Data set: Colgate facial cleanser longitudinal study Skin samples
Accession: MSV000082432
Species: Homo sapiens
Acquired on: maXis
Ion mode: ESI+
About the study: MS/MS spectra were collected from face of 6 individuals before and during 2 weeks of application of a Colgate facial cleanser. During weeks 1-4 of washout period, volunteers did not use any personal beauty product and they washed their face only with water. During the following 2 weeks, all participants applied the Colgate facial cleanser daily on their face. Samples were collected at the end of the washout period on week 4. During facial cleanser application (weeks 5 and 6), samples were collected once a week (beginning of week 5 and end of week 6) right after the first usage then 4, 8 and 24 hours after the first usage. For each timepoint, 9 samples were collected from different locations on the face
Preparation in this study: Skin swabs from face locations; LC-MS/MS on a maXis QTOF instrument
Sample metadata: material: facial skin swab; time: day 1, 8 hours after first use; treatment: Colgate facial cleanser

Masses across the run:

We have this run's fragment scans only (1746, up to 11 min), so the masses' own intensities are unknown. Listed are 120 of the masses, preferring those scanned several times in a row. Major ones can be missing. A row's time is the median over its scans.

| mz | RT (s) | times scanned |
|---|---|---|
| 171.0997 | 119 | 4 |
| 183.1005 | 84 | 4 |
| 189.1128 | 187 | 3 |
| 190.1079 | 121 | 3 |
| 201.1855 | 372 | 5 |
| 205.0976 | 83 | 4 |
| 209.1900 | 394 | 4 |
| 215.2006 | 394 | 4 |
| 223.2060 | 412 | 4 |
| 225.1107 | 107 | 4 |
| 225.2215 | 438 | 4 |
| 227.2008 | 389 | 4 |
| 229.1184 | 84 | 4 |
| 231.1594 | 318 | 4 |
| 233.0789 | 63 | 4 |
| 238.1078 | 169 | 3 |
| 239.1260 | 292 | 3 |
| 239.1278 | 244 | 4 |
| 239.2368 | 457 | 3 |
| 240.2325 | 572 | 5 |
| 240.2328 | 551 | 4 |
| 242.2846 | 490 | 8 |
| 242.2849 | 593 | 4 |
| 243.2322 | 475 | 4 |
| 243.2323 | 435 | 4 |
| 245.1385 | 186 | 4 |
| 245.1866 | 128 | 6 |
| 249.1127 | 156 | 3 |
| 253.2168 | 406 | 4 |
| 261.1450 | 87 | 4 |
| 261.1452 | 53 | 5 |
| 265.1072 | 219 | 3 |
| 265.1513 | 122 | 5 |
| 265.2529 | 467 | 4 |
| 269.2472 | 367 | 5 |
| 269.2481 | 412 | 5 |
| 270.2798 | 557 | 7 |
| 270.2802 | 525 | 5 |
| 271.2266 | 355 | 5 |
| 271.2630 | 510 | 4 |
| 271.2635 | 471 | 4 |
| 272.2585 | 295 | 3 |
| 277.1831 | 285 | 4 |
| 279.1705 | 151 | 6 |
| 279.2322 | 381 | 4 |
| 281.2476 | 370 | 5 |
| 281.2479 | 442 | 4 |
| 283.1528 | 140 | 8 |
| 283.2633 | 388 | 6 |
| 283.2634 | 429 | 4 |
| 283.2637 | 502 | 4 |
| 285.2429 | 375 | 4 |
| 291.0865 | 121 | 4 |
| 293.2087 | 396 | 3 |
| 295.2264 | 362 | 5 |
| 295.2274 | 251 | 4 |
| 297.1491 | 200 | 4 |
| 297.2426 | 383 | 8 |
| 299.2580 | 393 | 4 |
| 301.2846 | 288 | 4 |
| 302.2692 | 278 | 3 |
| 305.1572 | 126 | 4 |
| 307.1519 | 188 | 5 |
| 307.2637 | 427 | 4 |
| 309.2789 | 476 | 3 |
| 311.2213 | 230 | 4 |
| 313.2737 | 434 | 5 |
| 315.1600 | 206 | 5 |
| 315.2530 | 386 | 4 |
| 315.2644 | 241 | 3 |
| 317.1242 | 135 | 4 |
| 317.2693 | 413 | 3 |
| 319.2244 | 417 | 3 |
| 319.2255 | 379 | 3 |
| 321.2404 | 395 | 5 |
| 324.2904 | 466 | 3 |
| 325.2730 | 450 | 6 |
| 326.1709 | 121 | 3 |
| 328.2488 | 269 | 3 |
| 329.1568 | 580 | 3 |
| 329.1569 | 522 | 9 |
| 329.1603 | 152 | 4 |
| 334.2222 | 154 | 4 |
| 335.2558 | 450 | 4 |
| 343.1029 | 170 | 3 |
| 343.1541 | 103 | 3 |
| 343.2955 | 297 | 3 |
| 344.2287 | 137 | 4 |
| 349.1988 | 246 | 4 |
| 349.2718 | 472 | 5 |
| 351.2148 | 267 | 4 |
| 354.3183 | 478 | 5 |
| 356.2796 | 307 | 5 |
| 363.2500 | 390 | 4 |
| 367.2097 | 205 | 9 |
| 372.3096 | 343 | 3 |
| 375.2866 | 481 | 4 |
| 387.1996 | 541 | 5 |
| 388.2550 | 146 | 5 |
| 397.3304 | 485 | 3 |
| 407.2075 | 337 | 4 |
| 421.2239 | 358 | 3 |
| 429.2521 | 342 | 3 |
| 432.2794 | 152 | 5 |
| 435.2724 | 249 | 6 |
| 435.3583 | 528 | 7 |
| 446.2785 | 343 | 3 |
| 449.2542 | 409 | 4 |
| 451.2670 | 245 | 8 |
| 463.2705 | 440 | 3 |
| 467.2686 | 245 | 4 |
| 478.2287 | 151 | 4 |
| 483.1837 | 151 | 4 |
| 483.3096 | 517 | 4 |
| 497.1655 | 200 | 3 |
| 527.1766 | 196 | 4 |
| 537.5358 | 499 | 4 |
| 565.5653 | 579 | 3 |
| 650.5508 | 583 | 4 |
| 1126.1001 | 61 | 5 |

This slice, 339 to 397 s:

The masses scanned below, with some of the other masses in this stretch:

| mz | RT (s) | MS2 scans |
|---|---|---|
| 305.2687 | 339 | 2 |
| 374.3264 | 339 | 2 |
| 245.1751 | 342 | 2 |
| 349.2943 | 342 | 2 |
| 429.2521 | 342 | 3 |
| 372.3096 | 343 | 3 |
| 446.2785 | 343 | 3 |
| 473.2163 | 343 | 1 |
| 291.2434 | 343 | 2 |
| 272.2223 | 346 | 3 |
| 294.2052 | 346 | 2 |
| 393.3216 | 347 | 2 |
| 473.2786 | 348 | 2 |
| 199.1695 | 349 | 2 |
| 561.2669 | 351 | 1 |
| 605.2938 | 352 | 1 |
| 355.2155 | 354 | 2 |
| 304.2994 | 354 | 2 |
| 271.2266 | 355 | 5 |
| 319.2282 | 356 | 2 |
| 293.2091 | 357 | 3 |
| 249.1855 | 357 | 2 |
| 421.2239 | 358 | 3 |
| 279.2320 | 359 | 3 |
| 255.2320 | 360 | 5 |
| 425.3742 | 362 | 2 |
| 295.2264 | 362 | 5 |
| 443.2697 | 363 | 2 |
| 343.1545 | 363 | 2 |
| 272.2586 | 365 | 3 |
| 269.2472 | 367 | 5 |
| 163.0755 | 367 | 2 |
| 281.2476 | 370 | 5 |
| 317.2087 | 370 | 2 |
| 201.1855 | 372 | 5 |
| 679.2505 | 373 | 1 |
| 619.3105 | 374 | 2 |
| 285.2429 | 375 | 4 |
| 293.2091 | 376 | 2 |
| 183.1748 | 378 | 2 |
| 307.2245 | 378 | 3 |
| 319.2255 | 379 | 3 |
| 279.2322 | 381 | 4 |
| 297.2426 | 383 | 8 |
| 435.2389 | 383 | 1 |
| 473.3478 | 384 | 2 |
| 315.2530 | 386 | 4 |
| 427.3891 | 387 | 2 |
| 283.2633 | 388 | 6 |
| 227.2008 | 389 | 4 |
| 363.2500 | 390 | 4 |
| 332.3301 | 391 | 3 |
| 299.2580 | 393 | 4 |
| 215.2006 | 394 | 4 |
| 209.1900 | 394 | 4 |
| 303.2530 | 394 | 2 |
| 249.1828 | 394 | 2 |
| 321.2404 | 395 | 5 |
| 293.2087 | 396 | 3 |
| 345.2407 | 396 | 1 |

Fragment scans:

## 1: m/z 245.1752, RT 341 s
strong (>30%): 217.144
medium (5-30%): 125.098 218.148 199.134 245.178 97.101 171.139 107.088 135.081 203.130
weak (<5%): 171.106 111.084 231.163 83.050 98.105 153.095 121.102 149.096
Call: Ion C13H25O4+, likely [M+H]+ of C13H24O4; structure open. Class: Fatty Acyls. This scan alone may not settle the call.
Peaks:
- m/z 97.101 C7H13+
- m/z 171.139 C10H19O2+ (C3H6O2 lost)
- m/z 199.134 C11H19O3+ (C2H6O lost)
- m/z 203.130 C10H19O4+ (C3H6 lost)
- m/z 217.144 C11H21O4+ (C2H4 lost)
- m/z 245.178 C13H25O4+ precursor
Candidates for C13H24O4 [M+H]+, with the chance of each:
- Diethyl azelate, CCOC(=O)CCCCCCCC(=O)OCC (11%)
- diethyl 2-hexylpropanedioate, CCCCCCC(C(=O)OCC)C(=O)OCC (5%)
- none of these (84%)

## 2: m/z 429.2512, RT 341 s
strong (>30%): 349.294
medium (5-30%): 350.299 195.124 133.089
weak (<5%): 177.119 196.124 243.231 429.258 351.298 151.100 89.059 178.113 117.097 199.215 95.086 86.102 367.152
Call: [M+H]+ of C19H40O8S; a weak lead is CCCCCCCCCCCOCCOCCOCCOCCOS(=O)(=O)O or something close to it.
Peaks:
- m/z 195.124 C8H19O5+
- m/z 349.294 C19H41O5+ (SO3 lost)
- m/z 429.258 C19H41O8S+ precursor

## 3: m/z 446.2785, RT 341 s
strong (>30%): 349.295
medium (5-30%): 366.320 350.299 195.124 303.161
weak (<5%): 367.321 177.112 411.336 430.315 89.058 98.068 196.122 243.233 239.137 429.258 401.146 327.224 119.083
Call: Comes out with scan 2, and together they fit one molecule, C19H40O8S, as [M+H]+ there and [M+NH4]+ here. [M+NH4]+ of C19H40O8S; a weak lead is CCCCCCCCCCCOCCOCCOCCOCCOS(=O)(=O)O or something close to it.
Peaks:
- m/z 195.124 C8H19O5+
- m/z 349.295 C19H41O5+ (H3NO3S lost)

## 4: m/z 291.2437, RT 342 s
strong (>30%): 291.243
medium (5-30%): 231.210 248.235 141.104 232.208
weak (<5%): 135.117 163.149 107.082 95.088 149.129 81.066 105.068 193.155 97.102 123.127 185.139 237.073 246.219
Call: Composition C18H31N2O+; not identified further. This scan alone may not settle the call.

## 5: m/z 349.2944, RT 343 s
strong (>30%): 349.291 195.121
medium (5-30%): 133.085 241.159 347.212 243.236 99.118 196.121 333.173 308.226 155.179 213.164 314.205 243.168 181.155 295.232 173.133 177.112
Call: By mass alone: 155.179 C11H23+, 99.118 C7H15+.

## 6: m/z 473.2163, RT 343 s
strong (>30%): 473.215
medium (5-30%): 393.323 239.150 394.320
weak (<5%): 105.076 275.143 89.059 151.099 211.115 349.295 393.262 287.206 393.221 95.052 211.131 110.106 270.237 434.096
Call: Appears at about the same time as scan 2, and the two masses fit one molecule, C19H40O8S, as [M+H]+ there and [M+2Na-H]+ here. From this scan alone: Mass differences fit SO3 to 393.262. By mass alone: 89.059 C4H9O2+.

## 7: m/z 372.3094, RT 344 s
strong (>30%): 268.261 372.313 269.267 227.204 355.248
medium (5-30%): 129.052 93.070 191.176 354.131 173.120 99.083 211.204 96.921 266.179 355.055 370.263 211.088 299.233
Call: Best ion formula, uncertain: C21H42NO4+.

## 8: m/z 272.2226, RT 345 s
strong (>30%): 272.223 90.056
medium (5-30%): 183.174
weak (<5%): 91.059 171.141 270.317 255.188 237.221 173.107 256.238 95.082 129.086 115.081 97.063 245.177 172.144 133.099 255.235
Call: [M+H]+ of C15H29NO3; a weak lead is N-Dodecanoyl-N-methylglycine, CCCCCCCCCCCC(=O)N(C)CC(=O)O or something close to it. This scan alone may not settle the call.
Peaks:
- m/z 90.056 C3H8NO2+
- m/z 183.174 C12H23O+ (C3H7NO2 lost)
- m/z 272.223 C15H30NO3+ precursor
Candidates for C15H29NO3 [M+H]+, with the chance of each:
- N-Dodecanoyl-N-methylglycine, CCCCCCCCCCCC(=O)N(C)CC(=O)O (47%)
- none of these (53%)

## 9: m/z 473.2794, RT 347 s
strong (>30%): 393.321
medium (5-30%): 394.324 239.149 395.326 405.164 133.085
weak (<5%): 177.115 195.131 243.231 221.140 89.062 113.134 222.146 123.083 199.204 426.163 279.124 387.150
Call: Best ion formula, uncertain: C21H45O9S+. Another ion of the same compound would help confirm this.
Peaks:
- m/z 239.149 C10H23O6+
- m/z 393.321 C21H45O6+ (SO3 lost)

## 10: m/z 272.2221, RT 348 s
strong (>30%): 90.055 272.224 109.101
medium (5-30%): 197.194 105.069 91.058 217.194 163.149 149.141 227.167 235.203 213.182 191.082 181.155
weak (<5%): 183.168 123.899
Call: Ion C15H30NO3+, likely [M+H]+ of C15H29NO3; structure open.
Peaks:
- m/z 90.055 C3H8NO2+
- m/z 105.069 C8H9+
- m/z 109.101 C8H13+
- m/z 163.149 C12H19+
- m/z 227.167 C13H23O3+ (C2H7N lost)
- m/z 272.224 C15H30NO3+ precursor

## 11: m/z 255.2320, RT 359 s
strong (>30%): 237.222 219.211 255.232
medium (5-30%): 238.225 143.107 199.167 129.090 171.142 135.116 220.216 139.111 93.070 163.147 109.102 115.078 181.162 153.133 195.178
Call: Composition C16H31O2+; not identified further.
Peaks:
- m/z 93.070 C7H9+
- m/z 109.102 C8H13+
- m/z 135.116 C10H15+
- m/z 139.111 C9H15O+
- m/z 143.107 C8H15O2+
- m/z 219.211 C16H27+ (2 H2O lost)
- m/z 237.222 C16H29O+ (H2O lost)
- m/z 255.232 C16H31O2+ precursor

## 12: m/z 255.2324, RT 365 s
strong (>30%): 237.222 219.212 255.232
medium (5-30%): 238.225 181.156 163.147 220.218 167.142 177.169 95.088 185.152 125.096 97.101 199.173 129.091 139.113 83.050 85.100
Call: Composition C16H31O2+; not identified further.
Peaks:
- m/z 83.050 C5H7O+
- m/z 85.100 C6H13+
- m/z 97.101 C7H13+
- m/z 125.096 C8H13O+
- m/z 129.091 C7H13O2+
- m/z 219.212 C16H27+ (2 H2O lost)
- m/z 237.222 C16H29O+ (H2O lost)
- m/z 255.232 C16H31O2+ precursor

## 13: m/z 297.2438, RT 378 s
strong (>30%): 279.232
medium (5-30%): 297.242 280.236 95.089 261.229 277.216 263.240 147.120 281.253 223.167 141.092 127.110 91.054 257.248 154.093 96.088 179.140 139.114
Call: Composition C18H33O3+; not identified further. Class: Fatty Acyls.
Peaks:
- m/z 91.054 C7H7+
- m/z 141.092 C8H13O2+
- m/z 279.232 C18H31O2+ (H2O lost)
- m/z 297.242 C18H33O3+ precursor

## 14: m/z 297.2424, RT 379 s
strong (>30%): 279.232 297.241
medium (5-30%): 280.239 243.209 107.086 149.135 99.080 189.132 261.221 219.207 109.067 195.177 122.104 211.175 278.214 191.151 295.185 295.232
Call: Composition C18H33O3+; not identified further.
Peaks:
- m/z 99.080 C6H11O+
- m/z 107.086 C8H11+
- m/z 243.209 C18H27+ (3 H2O lost)
- m/z 261.221 C18H29O+ (2 H2O lost)
- m/z 279.232 C18H31O2+ (H2O lost)
- m/z 297.241 C18H33O3+ precursor

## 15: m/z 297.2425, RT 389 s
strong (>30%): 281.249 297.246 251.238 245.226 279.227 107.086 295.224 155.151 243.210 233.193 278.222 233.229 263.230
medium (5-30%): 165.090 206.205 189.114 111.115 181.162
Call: Composition C18H33O3+; not identified further.

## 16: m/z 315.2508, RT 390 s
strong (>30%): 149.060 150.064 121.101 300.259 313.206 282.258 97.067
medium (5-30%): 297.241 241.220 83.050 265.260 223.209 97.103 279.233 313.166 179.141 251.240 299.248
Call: Composition C18H35O4+; not identified further. This scan alone may not settle the call. Some main peaks are unassigned, so the spectrum may be mixed.

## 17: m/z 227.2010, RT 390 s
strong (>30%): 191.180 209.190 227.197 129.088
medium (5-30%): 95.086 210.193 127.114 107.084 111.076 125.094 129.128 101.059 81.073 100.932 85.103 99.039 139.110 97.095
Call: Mass differences fit 2 H2O to 191.180. By mass alone: 95.086 C7H11+, 85.103 C6H13+.

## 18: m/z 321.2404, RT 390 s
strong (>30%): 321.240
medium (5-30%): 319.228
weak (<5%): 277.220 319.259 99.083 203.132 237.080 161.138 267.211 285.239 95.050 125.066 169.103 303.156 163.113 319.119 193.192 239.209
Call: Mass differences fit 3 H2O to 267.211. By mass alone: 95.050 C6H7O+. Ranked ion formulas (unconfirmed): C20H33O3+ 0.17.

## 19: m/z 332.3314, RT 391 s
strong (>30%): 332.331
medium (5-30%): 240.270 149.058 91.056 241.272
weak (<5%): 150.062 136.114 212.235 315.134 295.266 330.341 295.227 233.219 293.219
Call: Composition C23H42N+; not identified further. This scan alone may not settle the call.

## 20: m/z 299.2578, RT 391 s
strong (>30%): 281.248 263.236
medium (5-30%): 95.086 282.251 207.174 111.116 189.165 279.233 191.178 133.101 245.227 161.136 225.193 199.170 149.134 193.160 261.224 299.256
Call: Composition C18H35O3+; not identified further. This scan alone may not settle the call.
Peaks:
- m/z 95.086 C7H11+
- m/z 111.116 C8H15+
- m/z 133.101 C10H13+
- m/z 149.134 C11H17+
- m/z 199.170 C12H23O2+
- m/z 245.227 C18H29+ (3 H2O lost)
- m/z 263.236 C18H31O+ (2 H2O lost)
- m/z 281.248 C18H33O2+ (H2O lost)
- m/z 299.256 C18H35O3+ precursor

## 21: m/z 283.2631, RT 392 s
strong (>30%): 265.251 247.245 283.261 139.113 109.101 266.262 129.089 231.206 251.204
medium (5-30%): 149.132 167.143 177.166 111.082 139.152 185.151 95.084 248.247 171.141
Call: By mass alone: 111.082 C7H11O+, 109.101 C8H13+.

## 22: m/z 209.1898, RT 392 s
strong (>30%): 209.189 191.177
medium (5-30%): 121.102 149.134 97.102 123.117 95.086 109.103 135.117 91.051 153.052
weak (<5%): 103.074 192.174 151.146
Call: Composition C14H25O+; not identified further. This scan alone may not settle the call.

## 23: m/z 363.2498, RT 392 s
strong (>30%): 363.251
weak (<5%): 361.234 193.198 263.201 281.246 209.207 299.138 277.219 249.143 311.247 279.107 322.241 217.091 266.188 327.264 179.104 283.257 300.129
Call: Best ion formula, uncertain: C20H36NaO4+.

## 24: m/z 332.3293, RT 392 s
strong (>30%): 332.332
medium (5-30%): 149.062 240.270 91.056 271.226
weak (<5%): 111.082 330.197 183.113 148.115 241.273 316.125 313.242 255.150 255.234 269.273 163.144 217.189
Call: Composition C23H42N+; not identified further.

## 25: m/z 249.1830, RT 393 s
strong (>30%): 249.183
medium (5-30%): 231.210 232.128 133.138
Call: Best ion formula, uncertain: C14H26NaO2+. This scan alone may not settle the call.

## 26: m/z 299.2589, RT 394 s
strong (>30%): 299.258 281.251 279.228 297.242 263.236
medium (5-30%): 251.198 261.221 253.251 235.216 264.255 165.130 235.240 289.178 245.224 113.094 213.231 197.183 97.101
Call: Best ion formula, uncertain: C18H35O3+.

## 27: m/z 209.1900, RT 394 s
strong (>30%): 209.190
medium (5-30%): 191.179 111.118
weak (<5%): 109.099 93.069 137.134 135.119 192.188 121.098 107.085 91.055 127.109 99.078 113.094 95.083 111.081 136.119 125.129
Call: Composition C14H25O+; not identified further. This scan alone may not settle the call.
Peaks:
- m/z 91.055 C7H7+
- m/z 107.085 C8H11+
- m/z 111.081 C7H11O+ (C7H14 lost)
- m/z 111.118 C8H15+ (C6H10O lost)
- m/z 137.134 C10H17+ (C4H8O lost)
- m/z 191.179 C14H23+ (H2O lost)
- m/z 209.190 C14H25O+ precursor

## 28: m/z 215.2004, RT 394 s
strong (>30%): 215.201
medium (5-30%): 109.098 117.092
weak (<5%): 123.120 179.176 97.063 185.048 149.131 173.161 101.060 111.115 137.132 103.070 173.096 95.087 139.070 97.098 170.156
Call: Composition C13H27O2+; not identified further.

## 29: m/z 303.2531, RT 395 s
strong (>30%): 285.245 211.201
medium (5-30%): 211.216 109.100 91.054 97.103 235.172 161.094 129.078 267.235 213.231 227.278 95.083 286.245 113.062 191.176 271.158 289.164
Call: Likely the lipid MG 14:0 (C17H34O4, [M+H]+).
Peaks:
- m/z 91.054 C7H7+
- m/z 109.100 C8H13+
- m/z 267.235 C17H31O2+ (2 H2O lost)
- m/z 285.245 C17H33O3+ (H2O lost)

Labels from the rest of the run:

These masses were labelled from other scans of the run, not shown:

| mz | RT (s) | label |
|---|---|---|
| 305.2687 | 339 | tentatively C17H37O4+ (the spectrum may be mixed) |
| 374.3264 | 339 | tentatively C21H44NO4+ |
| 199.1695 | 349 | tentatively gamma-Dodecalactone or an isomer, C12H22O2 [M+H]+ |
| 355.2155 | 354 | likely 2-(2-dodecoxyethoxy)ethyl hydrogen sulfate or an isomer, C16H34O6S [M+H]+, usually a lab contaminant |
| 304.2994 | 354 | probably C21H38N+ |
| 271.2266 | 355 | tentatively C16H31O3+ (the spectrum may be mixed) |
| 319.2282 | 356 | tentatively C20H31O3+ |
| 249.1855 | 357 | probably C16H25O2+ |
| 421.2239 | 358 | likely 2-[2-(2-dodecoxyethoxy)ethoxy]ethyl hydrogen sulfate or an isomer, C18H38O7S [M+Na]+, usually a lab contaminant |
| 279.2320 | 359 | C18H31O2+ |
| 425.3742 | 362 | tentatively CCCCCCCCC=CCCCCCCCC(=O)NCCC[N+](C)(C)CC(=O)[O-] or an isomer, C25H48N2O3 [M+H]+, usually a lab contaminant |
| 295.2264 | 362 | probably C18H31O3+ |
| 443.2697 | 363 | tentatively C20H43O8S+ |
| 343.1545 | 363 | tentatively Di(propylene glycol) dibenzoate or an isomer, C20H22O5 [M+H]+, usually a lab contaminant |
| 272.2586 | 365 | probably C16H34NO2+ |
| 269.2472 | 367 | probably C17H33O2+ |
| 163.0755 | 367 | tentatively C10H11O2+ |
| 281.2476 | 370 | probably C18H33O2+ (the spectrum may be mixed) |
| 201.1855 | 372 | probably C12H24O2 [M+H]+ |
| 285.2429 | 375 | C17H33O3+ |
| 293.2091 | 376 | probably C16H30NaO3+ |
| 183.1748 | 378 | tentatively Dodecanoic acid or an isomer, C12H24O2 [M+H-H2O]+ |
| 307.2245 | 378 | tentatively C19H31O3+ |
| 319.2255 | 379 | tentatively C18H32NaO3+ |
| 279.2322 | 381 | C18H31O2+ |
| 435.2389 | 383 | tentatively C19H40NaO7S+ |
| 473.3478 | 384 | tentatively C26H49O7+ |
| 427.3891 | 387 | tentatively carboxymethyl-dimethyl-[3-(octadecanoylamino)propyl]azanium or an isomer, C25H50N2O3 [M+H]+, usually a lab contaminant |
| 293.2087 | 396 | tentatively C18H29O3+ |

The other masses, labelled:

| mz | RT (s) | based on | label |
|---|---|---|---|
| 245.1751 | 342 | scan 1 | probably C13H24O4 [M+H]+ |
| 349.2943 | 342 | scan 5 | unlabelled |
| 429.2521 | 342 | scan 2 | tentatively CCCCCCCCCCCOCCOCCOCCOCCOS(=O)(=O)O or an isomer, C19H40O8S [M+H]+, usually a lab contaminant |
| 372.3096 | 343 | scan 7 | tentatively C21H42NO4+ |
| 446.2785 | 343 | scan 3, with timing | probably [M+NH4]+ of the molecule that gives 429.2521 (tentatively CCCCCCCCCCCOCCOCCOCCOCCOS(=O)(=O)O or an isomer), usually a lab contaminant |
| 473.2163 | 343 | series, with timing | probably [M+2Na-H]+ of the molecule that gives 429.2521 (tentatively CCCCCCCCCCCOCCOCCOCCOCCOS(=O)(=O)O or an isomer), usually a lab contaminant |
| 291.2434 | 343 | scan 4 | probably C18H31N2O+ |
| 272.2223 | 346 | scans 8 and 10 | tentatively N-Dodecanoyl-N-methylglycine or an isomer, C15H29NO3 [M+H]+, usually a lab contaminant |
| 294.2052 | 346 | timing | probably [M+Na]+ of the molecule that gives 272.2223 (tentatively N-Dodecanoyl-N-methylglycine or an isomer), usually a lab contaminant |
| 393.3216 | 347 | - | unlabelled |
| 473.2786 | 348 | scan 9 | tentatively C21H45O9S+ |
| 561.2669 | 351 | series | likely an ethoxylated polymer, in a series 44.026 Da apart in neutral mass |
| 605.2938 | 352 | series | likely an ethoxylated polymer, in a series 44.026 Da apart in neutral mass |
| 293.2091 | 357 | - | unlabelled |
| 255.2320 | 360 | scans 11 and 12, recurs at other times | C16H31O2+ (perhaps background, or a peak's tail) |
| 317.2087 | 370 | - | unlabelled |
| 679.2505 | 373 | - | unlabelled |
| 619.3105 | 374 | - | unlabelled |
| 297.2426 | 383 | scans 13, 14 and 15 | C18H33O3+ |
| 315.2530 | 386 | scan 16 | probably C18H35O4+ (the spectrum may be mixed) |
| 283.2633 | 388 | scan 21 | unlabelled |
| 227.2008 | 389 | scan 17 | unlabelled |
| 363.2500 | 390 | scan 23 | tentatively C20H36NaO4+ |
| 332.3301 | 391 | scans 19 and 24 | probably C23H42N+ |
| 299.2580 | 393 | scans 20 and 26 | probably C18H35O3+ |
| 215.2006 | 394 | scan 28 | probably C13H27O2+ |
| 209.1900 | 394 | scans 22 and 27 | probably C14H25O+ |
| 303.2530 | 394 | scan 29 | likely MG 14:0, C17H34O4 [M+H]+ |
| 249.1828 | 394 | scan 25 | tentatively C14H26NaO2+ |
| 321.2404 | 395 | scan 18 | unlabelled |
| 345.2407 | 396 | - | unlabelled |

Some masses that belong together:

- At 342 s, 3 masses probably come from one molecule, tentatively CCCCCCCCCCCOCCOCCOCCOCCOS(=O)(=O)O or an isomer (C19H40O8S), usually a lab contaminant: 429.2521 [M+H]+, 446.2785 [M+NH4]+ and 473.2163 [M+2Na-H]+.
- At 346 s, 2 masses probably come from one molecule, tentatively N-Dodecanoyl-N-methylglycine or an isomer (C15H29NO3), usually a lab contaminant: 272.2223 [M+H]+ and 294.2052 [M+Na]+.